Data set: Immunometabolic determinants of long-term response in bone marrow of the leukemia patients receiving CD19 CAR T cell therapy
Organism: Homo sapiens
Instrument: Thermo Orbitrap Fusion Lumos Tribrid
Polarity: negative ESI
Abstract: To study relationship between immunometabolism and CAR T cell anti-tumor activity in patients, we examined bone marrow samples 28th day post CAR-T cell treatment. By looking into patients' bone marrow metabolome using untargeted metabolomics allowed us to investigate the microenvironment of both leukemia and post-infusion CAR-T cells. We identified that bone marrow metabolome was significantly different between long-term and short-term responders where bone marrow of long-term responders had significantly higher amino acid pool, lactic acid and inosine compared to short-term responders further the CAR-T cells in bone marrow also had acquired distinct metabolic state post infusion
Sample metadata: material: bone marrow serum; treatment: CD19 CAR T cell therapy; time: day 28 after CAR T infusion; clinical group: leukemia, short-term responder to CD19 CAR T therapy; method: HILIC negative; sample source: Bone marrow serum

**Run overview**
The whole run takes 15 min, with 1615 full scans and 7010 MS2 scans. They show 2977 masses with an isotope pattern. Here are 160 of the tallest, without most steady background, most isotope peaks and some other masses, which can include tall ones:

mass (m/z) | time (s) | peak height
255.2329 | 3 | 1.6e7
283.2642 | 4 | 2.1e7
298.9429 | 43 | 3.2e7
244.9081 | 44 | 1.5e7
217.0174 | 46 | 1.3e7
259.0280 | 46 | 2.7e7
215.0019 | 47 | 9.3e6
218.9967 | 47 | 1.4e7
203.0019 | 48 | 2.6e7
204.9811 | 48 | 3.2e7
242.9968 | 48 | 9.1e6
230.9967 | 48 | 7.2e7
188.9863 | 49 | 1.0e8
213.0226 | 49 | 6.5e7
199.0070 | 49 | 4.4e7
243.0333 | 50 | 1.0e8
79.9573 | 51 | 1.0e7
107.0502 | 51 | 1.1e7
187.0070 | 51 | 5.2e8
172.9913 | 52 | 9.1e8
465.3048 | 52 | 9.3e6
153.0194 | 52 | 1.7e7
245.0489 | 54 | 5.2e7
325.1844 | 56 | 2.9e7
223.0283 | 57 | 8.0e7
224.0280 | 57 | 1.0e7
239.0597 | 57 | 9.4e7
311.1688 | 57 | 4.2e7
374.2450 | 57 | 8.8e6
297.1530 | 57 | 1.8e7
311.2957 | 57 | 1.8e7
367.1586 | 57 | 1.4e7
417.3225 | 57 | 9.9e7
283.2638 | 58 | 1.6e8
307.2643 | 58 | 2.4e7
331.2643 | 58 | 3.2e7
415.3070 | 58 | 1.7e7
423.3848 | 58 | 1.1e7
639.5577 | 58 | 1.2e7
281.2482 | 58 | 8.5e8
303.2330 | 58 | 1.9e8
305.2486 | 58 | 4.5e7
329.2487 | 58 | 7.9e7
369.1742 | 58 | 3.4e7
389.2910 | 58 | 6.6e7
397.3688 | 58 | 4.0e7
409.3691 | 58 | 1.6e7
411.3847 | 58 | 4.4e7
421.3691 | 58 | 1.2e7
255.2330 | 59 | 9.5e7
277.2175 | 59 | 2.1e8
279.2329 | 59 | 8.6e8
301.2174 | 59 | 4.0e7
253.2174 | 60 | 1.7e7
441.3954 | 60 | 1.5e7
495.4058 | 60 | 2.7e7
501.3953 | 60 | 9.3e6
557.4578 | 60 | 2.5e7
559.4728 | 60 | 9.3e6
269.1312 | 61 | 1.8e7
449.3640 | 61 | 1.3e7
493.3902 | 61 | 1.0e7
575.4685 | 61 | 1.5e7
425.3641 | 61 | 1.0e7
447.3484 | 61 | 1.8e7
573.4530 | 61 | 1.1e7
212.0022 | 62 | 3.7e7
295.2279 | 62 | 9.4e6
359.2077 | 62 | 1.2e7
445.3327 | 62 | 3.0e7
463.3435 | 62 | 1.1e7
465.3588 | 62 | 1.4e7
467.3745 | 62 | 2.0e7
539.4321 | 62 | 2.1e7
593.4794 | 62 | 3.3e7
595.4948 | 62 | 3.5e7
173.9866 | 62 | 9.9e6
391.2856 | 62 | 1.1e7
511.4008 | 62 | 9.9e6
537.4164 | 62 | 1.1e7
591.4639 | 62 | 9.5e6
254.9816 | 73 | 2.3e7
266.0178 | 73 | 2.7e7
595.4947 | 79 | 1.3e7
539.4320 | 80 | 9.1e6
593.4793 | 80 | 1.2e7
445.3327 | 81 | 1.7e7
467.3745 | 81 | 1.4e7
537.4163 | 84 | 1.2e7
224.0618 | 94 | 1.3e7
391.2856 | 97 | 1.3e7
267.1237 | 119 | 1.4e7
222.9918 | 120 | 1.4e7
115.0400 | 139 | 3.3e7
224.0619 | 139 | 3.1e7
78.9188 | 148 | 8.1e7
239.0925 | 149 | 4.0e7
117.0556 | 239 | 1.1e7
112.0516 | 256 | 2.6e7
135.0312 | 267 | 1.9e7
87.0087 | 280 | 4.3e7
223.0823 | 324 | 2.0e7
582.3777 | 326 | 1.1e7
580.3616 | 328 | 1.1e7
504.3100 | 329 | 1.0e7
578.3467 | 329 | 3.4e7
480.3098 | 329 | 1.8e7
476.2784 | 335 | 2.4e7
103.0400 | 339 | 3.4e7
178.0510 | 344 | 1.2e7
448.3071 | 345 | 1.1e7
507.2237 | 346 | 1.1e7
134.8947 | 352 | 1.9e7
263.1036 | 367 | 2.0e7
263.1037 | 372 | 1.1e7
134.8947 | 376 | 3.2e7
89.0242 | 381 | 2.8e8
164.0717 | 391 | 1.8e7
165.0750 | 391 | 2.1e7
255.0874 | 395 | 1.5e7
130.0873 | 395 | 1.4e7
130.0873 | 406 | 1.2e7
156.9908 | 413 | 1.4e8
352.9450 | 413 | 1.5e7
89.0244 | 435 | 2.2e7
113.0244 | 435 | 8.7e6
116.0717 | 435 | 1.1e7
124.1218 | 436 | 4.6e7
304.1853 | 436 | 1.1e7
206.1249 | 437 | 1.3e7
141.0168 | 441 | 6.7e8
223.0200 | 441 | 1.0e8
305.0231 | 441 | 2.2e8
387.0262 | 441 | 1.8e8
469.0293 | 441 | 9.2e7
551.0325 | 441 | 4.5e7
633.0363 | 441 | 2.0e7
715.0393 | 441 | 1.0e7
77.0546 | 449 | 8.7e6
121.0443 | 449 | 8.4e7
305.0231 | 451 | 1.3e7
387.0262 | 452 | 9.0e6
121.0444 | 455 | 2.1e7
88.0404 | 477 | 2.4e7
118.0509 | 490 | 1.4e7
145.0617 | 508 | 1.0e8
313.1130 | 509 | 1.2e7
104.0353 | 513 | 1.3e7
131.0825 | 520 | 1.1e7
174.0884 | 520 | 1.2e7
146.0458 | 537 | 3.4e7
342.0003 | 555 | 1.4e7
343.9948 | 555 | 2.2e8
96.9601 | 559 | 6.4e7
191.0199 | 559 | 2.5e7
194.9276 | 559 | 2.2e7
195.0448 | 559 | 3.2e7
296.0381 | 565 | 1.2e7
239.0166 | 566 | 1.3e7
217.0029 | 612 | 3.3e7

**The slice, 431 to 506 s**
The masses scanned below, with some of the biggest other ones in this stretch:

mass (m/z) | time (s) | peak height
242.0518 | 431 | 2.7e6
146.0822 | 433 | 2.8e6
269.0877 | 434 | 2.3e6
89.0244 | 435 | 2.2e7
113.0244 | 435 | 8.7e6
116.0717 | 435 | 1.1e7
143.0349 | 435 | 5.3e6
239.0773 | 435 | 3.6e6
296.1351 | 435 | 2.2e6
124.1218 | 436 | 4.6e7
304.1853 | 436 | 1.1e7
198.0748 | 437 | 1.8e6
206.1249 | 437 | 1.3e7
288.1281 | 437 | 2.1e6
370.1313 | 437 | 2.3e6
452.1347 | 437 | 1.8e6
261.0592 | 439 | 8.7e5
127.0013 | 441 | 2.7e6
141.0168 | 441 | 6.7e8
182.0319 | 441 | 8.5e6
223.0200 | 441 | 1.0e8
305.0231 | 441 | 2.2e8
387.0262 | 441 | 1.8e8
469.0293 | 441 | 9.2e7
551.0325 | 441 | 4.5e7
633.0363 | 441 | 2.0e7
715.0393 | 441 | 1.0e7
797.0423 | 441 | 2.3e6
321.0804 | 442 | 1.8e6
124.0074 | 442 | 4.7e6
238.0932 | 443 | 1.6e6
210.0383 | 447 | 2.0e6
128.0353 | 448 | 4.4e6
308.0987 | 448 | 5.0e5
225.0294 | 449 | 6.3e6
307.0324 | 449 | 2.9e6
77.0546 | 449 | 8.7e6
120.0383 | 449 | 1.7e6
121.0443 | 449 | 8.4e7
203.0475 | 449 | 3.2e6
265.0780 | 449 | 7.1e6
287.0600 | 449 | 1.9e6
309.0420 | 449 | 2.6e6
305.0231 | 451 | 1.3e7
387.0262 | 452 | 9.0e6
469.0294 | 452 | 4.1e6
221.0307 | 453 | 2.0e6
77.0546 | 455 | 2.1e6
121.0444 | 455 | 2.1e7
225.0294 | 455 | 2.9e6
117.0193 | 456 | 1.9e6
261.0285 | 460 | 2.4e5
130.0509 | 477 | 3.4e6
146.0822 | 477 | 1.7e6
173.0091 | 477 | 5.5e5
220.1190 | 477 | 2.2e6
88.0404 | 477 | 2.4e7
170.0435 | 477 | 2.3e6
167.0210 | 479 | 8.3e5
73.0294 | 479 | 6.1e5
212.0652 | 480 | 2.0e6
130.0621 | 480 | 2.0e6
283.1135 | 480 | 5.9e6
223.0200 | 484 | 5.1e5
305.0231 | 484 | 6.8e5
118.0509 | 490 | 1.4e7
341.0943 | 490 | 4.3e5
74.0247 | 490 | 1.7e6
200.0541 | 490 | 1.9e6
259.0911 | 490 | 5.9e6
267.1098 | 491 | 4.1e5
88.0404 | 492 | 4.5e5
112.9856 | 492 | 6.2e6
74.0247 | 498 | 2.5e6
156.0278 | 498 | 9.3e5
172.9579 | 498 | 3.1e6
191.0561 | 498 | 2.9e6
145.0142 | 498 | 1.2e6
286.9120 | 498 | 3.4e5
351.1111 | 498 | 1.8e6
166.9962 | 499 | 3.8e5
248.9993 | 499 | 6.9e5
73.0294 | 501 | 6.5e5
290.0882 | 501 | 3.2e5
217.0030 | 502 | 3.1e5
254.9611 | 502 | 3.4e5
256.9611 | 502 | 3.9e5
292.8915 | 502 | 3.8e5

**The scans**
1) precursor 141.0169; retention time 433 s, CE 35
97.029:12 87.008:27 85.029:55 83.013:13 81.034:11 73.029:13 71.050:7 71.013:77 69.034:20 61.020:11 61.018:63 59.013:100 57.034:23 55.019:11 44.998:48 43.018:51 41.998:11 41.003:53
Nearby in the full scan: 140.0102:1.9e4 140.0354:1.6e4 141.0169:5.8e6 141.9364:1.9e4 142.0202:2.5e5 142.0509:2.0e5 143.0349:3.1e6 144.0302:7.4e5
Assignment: Composition C4H6NaO4-; not identified further. This ion alone may not settle the call.
Annotated peaks:
  m/z 41.003 C2HO-
  m/z 43.018 C2H3O-
  m/z 44.998 CHO2-
  m/z 55.019 C3H3O-
  m/z 57.034 C3H5O-
  m/z 59.013 C2H3O2-
  m/z 71.013 C3H3O2-
  m/z 73.029 C3H5O2-
  m/z 83.013 C4H3O2-
  m/z 87.008 C3H3O3-

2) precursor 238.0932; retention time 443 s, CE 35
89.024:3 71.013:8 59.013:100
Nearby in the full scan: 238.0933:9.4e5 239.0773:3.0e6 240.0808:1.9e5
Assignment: Composition C8H16NO7-; not identified further.
Annotated peaks:
  m/z 59.013 C2H3O2-
  m/z 71.013 C3H3O2-

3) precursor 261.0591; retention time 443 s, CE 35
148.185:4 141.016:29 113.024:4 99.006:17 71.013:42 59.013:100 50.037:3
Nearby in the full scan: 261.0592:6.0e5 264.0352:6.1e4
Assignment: Composition C8H14NaO8-; not identified further. This ion alone may not settle the call.
Annotated peaks:
  m/z 59.013 C2H3O2-
  m/z 71.013 C3H3O2-
  m/z 99.006 C2H4NaO3-
  m/z 141.016 C4H6NaO4-

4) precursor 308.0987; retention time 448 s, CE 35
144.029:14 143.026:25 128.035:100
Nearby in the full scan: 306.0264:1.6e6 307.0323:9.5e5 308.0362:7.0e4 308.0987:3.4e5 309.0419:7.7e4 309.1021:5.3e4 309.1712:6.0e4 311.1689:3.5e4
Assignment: Likely formula C11H19NO9 ([M-H]-, ion C11H18NO9-).
Chance of each structure for C11H19NO9 [M-H]-:
  NC(CCC(=O)OC1OC(CO)C(O)C(O)C1O)C(=O)O (0.21)
  NC(CCC(=O)OC(C=O)C(O)C(O)C(O)CO)C(=O)O (0.05)
  NC(CCC(=O)O)C(=O)OCC(O)C(O)C(O)C(O)C=O (0.05)
  other (0.69)
Annotated peaks:
  m/z 128.035 C5H6NO3-
  m/z 144.029 C5H6NO4-

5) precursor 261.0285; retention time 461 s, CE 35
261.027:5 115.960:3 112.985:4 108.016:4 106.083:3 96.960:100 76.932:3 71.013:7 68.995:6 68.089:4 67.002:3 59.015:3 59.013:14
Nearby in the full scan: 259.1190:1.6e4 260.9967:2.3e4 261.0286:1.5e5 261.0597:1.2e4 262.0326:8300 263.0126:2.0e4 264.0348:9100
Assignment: Tentative formulas, best first: C6H13O9S-, score 0.59. The first would be C6H14O9S as [M-H]-. If C6H13O9S-: assigned product ions: 96.960 HO4S-, 71.013 C3H3O2-, 59.013 C2H3O2-.

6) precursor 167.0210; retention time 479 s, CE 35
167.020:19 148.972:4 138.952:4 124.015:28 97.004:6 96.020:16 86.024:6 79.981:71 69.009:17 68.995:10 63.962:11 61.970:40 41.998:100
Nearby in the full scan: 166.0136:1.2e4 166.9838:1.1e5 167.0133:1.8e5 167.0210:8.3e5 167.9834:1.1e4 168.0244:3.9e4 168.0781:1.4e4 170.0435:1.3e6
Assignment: Composition C5H3N4O3-; not identified further. Likely class: Imidazopyrimidines.
Annotated peaks:
  m/z 41.998 CNO-
  m/z 69.009 C2HN2O-
  m/z 96.020 C3H2N3O-
  m/z 97.004 C3HN2O2-
  m/z 124.015 C4H2N3O2-
  m/z 167.020 C5H3N4O3- precursor

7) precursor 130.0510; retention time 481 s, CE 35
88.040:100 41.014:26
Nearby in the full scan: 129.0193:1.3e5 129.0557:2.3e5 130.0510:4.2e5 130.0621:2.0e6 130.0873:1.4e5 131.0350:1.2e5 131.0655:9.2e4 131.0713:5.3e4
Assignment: Composition C5H8NO3-; not identified further. Likely class: Carboxylic acids and derivatives. This scan alone may not settle the call. The spectrum may be mixed.
Annotated peaks:
  m/z 88.040 C3H6NO2-

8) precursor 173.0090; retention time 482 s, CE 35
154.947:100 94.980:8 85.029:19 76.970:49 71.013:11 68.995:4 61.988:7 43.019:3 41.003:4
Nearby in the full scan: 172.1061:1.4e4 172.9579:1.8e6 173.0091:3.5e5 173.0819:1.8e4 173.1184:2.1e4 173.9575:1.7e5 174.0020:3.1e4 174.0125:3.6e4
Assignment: Composition C6H5O6-; not identified further. Much of the strong signal is not assigned to this ion. The spectrum may be mixed.

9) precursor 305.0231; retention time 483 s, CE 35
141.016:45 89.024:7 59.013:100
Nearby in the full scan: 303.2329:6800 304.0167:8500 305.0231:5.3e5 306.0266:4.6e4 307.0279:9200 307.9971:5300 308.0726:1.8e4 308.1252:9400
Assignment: Reads as salt cluster ion (C8H12O8Na3-).

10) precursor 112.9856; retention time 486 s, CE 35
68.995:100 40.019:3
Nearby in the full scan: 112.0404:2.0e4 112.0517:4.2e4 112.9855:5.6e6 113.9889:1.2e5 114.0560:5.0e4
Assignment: Tentatively Trifluoroacetic acid, O=C(O)C(F)(F)F or a related isomer (C2HF3O2, [M-H]-). Likely class: Carboxylic acids and derivatives.
Chance of each structure for C2HF3O2 [M-H]-:
  Trifluoroacetic acid, O=C(O)C(F)(F)F (0.49)
  other (0.51)
Annotated peaks:
  m/z 68.995 CF3-

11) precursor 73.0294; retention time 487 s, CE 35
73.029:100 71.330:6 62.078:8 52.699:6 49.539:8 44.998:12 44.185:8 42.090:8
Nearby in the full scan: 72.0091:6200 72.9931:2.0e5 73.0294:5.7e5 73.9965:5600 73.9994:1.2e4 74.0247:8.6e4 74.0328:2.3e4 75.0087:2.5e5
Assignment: Composition C3H5O2-; not identified further.

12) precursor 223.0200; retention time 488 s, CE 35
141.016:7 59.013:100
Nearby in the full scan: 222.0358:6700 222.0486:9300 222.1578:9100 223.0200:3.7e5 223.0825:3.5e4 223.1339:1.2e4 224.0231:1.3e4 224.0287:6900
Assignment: Reads as salt cluster ion (C6H9O6Na2-).

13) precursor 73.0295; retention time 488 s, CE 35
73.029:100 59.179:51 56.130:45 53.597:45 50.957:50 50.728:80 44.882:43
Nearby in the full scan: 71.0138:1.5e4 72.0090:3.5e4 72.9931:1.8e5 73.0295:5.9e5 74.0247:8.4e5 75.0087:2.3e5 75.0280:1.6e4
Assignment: Composition C3H5O2-; not identified further. This scan alone may not settle the call. Much of the strong signal is not assigned to this ion.

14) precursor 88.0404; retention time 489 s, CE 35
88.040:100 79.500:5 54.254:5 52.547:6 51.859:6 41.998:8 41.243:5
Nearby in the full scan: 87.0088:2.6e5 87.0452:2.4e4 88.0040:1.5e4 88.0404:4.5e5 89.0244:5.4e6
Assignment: Composition C3H6NO2-; not identified further. This scan alone may not settle the call.

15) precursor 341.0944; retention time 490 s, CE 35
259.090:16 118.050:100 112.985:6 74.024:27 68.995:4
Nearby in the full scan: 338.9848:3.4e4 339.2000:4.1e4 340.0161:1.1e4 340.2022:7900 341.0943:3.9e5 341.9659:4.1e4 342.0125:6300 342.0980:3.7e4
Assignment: By mass alone: 118.050 C4H8NO3-, 74.024 C2H4NO2-. Tentative formulas, best first: C18H14FN2O4-, score 0.27.

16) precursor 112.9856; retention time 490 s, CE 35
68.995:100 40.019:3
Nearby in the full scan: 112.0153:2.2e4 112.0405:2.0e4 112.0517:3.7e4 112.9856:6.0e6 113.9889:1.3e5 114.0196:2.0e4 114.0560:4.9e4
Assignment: Tentatively Trifluoroacetic acid, O=C(O)C(F)(F)F or a related isomer (C2HF3O2, [M-H]-).
Chance of each structure for C2HF3O2 [M-H]-:
  Trifluoroacetic acid, O=C(O)C(F)(F)F (0.49)
  other (0.51)
Annotated peaks:
  m/z 68.995 CF3-

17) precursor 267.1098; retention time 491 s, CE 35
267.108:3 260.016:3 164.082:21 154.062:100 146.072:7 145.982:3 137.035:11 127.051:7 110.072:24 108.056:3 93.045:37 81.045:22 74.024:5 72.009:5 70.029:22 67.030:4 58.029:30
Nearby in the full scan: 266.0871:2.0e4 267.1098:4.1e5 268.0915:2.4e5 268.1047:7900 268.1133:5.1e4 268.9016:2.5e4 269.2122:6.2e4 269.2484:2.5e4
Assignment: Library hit: N-Acetyl-L-carnosine; C11H16N4O4; [M-H]-; CC(=O)NCCC(=O)NC(Cc1cnc[nH]1)C(=O)O.
Annotated peaks:
  m/z 58.029 C2H4NO-
  m/z 67.030 C3H3N2-
  m/z 70.029 C3H4NO-
  m/z 81.045 C4H5N2- from *Cc1cnc[nH]1
  m/z 93.045 C5H5N2-
  m/z 108.056 C5H6N3-
  m/z 110.072 C5H8N3-
  m/z 137.035 C6H5N2O2- from *C(Cc1cnc[nH]1)C(=O)O
  m/z 154.062 C6H8N3O2- from *NC(Cc1cnc[nH]1)C(=O)O
  m/z 164.082 C8H10N3O-
  m/z 267.108 C11H15N4O4- precursor

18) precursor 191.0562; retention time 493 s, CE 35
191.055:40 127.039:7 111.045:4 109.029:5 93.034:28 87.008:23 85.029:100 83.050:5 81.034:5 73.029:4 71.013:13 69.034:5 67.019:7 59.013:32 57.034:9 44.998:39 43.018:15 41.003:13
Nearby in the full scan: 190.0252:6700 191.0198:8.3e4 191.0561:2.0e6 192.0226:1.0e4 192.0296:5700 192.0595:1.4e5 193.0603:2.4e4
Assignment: [M-H]-, C7H12O6, O=C(O)C1(O)CC(O)C(O)C(O)C1, Quinic acid [level 2]. (Organic oxygen compounds / Organooxygen compounds).
Annotated peaks:
  m/z 41.003 C2HO-
  m/z 43.018 C2H3O-
  m/z 44.998 CHO2-
  m/z 57.034 C3H5O-
  m/z 59.013 C2H3O2- acetate or sugar cross-ring ion
  m/z 67.019 C4H3O-
  m/z 69.034 C4H5O-
  m/z 71.013 C3H3O2-
  m/z 73.029 C3H5O2-
  m/z 81.034 C5H5O-
  m/z 83.050 C5H7O-
  m/z 85.029 C4H5O2-
  m/z 87.008 C3H3O3-
  m/z 93.034 C6H5O-
  m/z 109.029 C6H5O2-
  m/z 111.045 C6H7O2-
  m/z 127.039 C6H7O3-
  m/z 191.055 C7H11O6- precursor

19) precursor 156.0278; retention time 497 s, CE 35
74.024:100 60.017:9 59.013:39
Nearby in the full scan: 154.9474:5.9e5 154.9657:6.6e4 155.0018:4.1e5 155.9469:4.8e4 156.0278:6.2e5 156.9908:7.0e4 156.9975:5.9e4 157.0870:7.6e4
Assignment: Composition C4H7NNaO4-; not identified further. This ion alone may not settle the call.
Annotated peaks:
  m/z 59.013 C2H3O2-
  m/z 74.024 C2H4NO2-

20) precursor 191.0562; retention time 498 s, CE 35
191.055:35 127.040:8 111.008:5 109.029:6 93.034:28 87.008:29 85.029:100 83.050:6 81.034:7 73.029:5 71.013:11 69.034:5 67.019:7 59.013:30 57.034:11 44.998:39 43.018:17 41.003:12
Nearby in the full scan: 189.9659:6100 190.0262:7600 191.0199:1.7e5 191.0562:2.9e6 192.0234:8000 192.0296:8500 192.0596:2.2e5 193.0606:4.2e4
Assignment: [M-H]- of Quinic acid (C7H12O6); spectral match. OC1C(O)CC(O)(C(=O)O)CC1O. Belongs to Organic oxygen compounds > Organooxygen compounds.
Annotated peaks:
  m/z 41.003 C2HO-
  m/z 43.018 C2H3O-
  m/z 44.998 CHO2-
  m/z 57.034 C3H5O-
  m/z 59.013 C2H3O2- acetate or sugar cross-ring ion
  m/z 67.019 C4H3O-
  m/z 69.034 C4H5O-
  m/z 71.013 C3H3O2-
  m/z 73.029 C3H5O2-
  m/z 81.034 C5H5O-
  m/z 83.050 C5H7O-
  m/z 85.029 C4H5O2-
  m/z 87.008 C3H3O3-
  m/z 93.034 C6H5O-
  m/z 109.029 C6H5O2-
  m/z 127.040 C6H7O3-
  m/z 191.055 C7H11O6- precursor

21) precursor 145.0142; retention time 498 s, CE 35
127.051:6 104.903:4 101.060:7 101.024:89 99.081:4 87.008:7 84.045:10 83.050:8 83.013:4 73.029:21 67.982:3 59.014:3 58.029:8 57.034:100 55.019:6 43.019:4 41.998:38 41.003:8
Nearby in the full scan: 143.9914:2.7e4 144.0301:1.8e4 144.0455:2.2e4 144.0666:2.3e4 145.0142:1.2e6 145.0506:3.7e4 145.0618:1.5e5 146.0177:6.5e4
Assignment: Tentatively Alpha-ketoglutaric acid, O=C(O)CCC(=O)C(=O)O (C5H6O5, [M-H]-).
Chance of each structure for C5H6O5 [M-H]-:
  Alpha-ketoglutaric acid, O=C(O)CCC(=O)C(=O)O (0.64)
  3-hydroxypent-2-enedioic acid, O=C(O)C=C(O)CC(=O)O (0.14)
  other (0.22)
Annotated peaks:
  m/z 41.003 C2HO-
  m/z 55.019 C3H3O-
  m/z 57.034 C3H5O-
  m/z 73.029 C3H5O2-
  m/z 87.008 C3H3O3-
  m/z 101.024 C4H5O3-

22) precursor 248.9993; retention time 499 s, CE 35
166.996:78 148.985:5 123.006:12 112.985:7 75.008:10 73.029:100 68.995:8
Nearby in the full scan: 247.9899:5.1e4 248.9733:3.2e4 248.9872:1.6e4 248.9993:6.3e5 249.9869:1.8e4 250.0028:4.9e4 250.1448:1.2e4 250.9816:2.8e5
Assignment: By mass alone: 75.008 C2H3O3-.

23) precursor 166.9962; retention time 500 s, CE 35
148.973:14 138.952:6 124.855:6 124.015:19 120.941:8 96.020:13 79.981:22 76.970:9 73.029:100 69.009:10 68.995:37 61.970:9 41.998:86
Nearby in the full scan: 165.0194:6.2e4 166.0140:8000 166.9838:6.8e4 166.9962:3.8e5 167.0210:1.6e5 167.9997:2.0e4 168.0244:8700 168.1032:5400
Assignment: Elutes with scan 21, and together they fit one molecule, C5H6O5, as [M-H]- there and [M+Na-2H]- here. That would make the ion C5H4NaO5-.

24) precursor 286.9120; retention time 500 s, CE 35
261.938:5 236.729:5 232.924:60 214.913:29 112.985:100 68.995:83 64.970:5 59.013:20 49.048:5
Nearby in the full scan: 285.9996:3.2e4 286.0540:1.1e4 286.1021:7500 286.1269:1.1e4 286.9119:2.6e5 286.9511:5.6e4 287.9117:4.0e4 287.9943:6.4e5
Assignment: Likely inorganic or metal-containing ion.

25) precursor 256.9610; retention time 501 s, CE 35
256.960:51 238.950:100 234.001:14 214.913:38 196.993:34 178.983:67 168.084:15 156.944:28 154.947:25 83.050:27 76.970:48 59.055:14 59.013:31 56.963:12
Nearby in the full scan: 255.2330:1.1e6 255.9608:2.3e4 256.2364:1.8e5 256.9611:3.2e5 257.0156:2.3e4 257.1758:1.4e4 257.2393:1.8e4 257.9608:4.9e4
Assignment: Likely inorganic or metal-containing ion.

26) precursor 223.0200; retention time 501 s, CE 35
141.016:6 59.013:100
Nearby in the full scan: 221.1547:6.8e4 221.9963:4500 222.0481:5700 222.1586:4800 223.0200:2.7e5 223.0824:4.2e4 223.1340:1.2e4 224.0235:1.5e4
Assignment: Reads as salt cluster ion (C6H9O6Na2-).

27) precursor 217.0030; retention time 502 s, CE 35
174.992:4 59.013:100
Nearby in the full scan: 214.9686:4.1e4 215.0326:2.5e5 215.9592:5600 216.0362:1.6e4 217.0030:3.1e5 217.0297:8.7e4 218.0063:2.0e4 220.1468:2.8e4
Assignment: By mass alone: 59.013 C2H3O2-. Tentative formulas, best first: C4H11O6P2-, score 0.29.

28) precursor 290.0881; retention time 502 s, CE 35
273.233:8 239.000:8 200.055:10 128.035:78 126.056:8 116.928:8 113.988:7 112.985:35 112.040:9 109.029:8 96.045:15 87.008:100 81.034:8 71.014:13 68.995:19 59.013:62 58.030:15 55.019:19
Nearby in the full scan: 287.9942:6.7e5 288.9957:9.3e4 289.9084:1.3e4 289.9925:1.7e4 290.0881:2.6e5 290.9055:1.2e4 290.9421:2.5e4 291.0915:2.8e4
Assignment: Likely formula C11H17NO8 ([M-H]-, ion C11H16NO8-).
Chance of each structure for C11H17NO8 [M-H]-:
  5-N-Acetyl-2-deoxy-2,3-didehydro-neuraminic acid, CC(=O)NC1C(O)C=C(C(=O)O)OC1C(O)C(O)CO (0.21)
  C=C(OC1C(O)C(CO)OC(O)C1NC(C)=O)C(=O)O (0.04)
  CC(=O)NC1C2CC(O)(OC1C(O)C(O)CO)C(=O)O2 (0.04)
  other (0.71)
Annotated peaks:
  m/z 55.019 C3H3O-
  m/z 58.030 C2H4NO-
  m/z 59.013 C2H3O2-
  m/z 71.014 C3H3O2-
  m/z 81.034 C5H5O-
  m/z 87.008 C3H3O3-
  m/z 96.045 C5H6NO-
  m/z 109.029 C6H5O2-
  m/z 112.040 C5H6NO2-
  m/z 126.056 C6H8NO2-
  m/z 128.035 C5H6NO3-
  m/z 200.055 C8H10NO5-

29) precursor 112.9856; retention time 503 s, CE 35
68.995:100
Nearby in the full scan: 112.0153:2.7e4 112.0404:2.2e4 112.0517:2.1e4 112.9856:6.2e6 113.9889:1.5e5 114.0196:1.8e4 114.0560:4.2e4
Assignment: Tentatively Trifluoroacetic acid, O=C(O)C(F)(F)F or a related isomer (C2HF3O2, [M-H]-). Likely class: Carboxylic acids and derivatives.
Chance of each structure for C2HF3O2 [M-H]-:
  Trifluoroacetic acid, O=C(O)C(F)(F)F (0.49)
  other (0.51)
Annotated peaks:
  m/z 68.995 CF3-

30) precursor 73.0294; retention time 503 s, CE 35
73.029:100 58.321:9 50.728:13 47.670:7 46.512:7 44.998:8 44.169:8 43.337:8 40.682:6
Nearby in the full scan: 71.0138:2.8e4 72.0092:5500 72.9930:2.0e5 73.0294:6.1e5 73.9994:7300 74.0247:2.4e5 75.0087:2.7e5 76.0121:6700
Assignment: Composition C3H5O2-; not identified further. This scan alone may not settle the call.

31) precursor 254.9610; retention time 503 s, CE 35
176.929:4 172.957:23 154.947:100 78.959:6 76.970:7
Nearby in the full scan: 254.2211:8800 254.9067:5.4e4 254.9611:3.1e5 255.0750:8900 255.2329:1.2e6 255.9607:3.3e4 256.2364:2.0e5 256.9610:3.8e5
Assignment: Likely inorganic or metal-containing ion. The spectrum may be mixed.

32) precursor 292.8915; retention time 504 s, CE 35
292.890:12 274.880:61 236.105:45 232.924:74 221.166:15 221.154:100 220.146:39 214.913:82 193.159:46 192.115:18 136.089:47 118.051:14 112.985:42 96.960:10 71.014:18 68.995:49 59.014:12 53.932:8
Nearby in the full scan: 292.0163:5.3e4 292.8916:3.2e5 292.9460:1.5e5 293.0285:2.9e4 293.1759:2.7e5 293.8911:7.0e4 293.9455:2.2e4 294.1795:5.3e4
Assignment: Precursor loses H2O to 274.880. By mass alone: 71.014 C3H3O2-, 59.014 C2H3O2-. The spectrum may be mixed.

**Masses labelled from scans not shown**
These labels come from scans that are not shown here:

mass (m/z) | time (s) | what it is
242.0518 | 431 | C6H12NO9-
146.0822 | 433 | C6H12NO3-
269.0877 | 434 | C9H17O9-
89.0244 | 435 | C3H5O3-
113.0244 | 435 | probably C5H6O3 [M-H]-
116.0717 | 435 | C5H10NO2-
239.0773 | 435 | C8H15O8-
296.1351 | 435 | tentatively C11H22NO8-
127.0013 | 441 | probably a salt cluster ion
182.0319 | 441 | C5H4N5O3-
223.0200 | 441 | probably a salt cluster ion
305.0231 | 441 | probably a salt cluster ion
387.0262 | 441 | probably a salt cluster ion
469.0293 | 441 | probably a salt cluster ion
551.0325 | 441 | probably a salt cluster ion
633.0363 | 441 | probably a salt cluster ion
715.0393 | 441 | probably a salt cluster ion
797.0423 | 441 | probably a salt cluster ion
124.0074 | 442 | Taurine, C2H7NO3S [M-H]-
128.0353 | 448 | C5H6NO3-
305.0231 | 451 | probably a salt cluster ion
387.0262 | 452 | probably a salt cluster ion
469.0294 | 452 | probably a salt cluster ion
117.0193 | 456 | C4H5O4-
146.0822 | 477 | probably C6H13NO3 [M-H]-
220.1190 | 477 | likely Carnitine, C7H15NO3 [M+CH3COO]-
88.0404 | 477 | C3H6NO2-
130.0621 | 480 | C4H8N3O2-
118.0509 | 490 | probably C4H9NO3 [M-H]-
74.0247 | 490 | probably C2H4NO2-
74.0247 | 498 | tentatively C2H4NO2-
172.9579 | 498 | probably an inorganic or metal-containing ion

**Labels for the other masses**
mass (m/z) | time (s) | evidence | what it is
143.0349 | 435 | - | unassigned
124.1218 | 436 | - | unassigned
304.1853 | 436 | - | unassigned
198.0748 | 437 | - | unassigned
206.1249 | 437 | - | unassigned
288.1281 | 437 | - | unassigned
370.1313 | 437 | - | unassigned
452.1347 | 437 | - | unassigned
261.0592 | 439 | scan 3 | probably C8H14NaO8-
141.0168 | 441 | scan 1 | probably C4H6NaO4-
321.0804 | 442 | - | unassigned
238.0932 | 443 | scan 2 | C8H16NO7-
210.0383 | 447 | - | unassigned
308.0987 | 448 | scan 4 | probably C11H19NO9 [M-H]-
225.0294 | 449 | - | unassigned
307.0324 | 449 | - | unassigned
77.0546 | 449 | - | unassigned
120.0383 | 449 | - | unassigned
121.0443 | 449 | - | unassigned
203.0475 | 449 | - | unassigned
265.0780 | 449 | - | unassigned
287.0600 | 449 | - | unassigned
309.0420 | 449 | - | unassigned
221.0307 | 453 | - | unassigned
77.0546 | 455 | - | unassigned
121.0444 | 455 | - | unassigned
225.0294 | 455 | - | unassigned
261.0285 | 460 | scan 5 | unassigned
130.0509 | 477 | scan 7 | probably C5H8NO3- (the spectrum may be mixed)
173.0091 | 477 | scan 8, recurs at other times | probably C6H5O6- (the spectrum may be mixed) (perhaps background, or a peak's tail)
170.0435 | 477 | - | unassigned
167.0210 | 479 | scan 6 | C5H3N4O3-
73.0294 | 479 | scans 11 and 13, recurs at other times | probably C3H5O2- (perhaps background, or a peak's tail)
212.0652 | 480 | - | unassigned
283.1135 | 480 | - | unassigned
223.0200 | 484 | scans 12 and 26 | probably a salt cluster ion
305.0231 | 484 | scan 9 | probably a salt cluster ion
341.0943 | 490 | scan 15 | unassigned
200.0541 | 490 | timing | probably [M-H+CH3COONa]- of the molecule that gives 118.0509 (C4H9NO3)
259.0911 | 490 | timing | probably [2M+Na-2H]- of the molecule that gives 118.0509 (C4H9NO3)
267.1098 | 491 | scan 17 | putatively N-Acetyl-L-carnosine, C11H16N4O4 [M-H]-
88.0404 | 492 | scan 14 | probably C3H6NO2-
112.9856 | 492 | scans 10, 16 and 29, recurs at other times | tentatively Trifluoroacetic acid or an isomer, C2HF3O2 [M-H]-, usually a lab contaminant (perhaps background, or a peak's tail)
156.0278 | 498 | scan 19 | probably C4H7NNaO4-
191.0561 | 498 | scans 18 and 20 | putatively Quinic acid, C7H12O6 [M-H]-
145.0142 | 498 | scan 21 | tentatively Alpha-ketoglutaric acid, C5H6O5 [M-H]-
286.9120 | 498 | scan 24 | probably an inorganic or metal-containing ion
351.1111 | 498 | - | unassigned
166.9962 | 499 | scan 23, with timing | probably [M+Na-2H]- of the molecule that gives 145.0142 (tentatively Alpha-ketoglutaric acid)
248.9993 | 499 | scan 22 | unassigned
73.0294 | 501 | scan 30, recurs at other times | probably C3H5O2- (perhaps background, or a peak's tail)
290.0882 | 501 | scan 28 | probably C11H17NO8 [M-H]-
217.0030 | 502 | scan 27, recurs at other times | unassigned (perhaps background, or a peak's tail)
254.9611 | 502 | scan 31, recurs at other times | probably an inorganic or metal-containing ion (perhaps background, or a peak's tail)
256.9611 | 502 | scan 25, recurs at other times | probably an inorganic or metal-containing ion (perhaps background, or a peak's tail)
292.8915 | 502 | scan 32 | unassigned

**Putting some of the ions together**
- At 490 s, 3 masses probably come from one molecule, C4H9NO3: 118.0509 [M-H]-, 200.0541 [M-H+CH3COONa]- and 259.0911 [2M+Na-2H]-.
- At 498 s, 2 masses probably come from one molecule, tentatively Alpha-ketoglutaric acid (C5H6O5): 145.0142 [M-H]- and 166.9962 [M+Na-2H]-.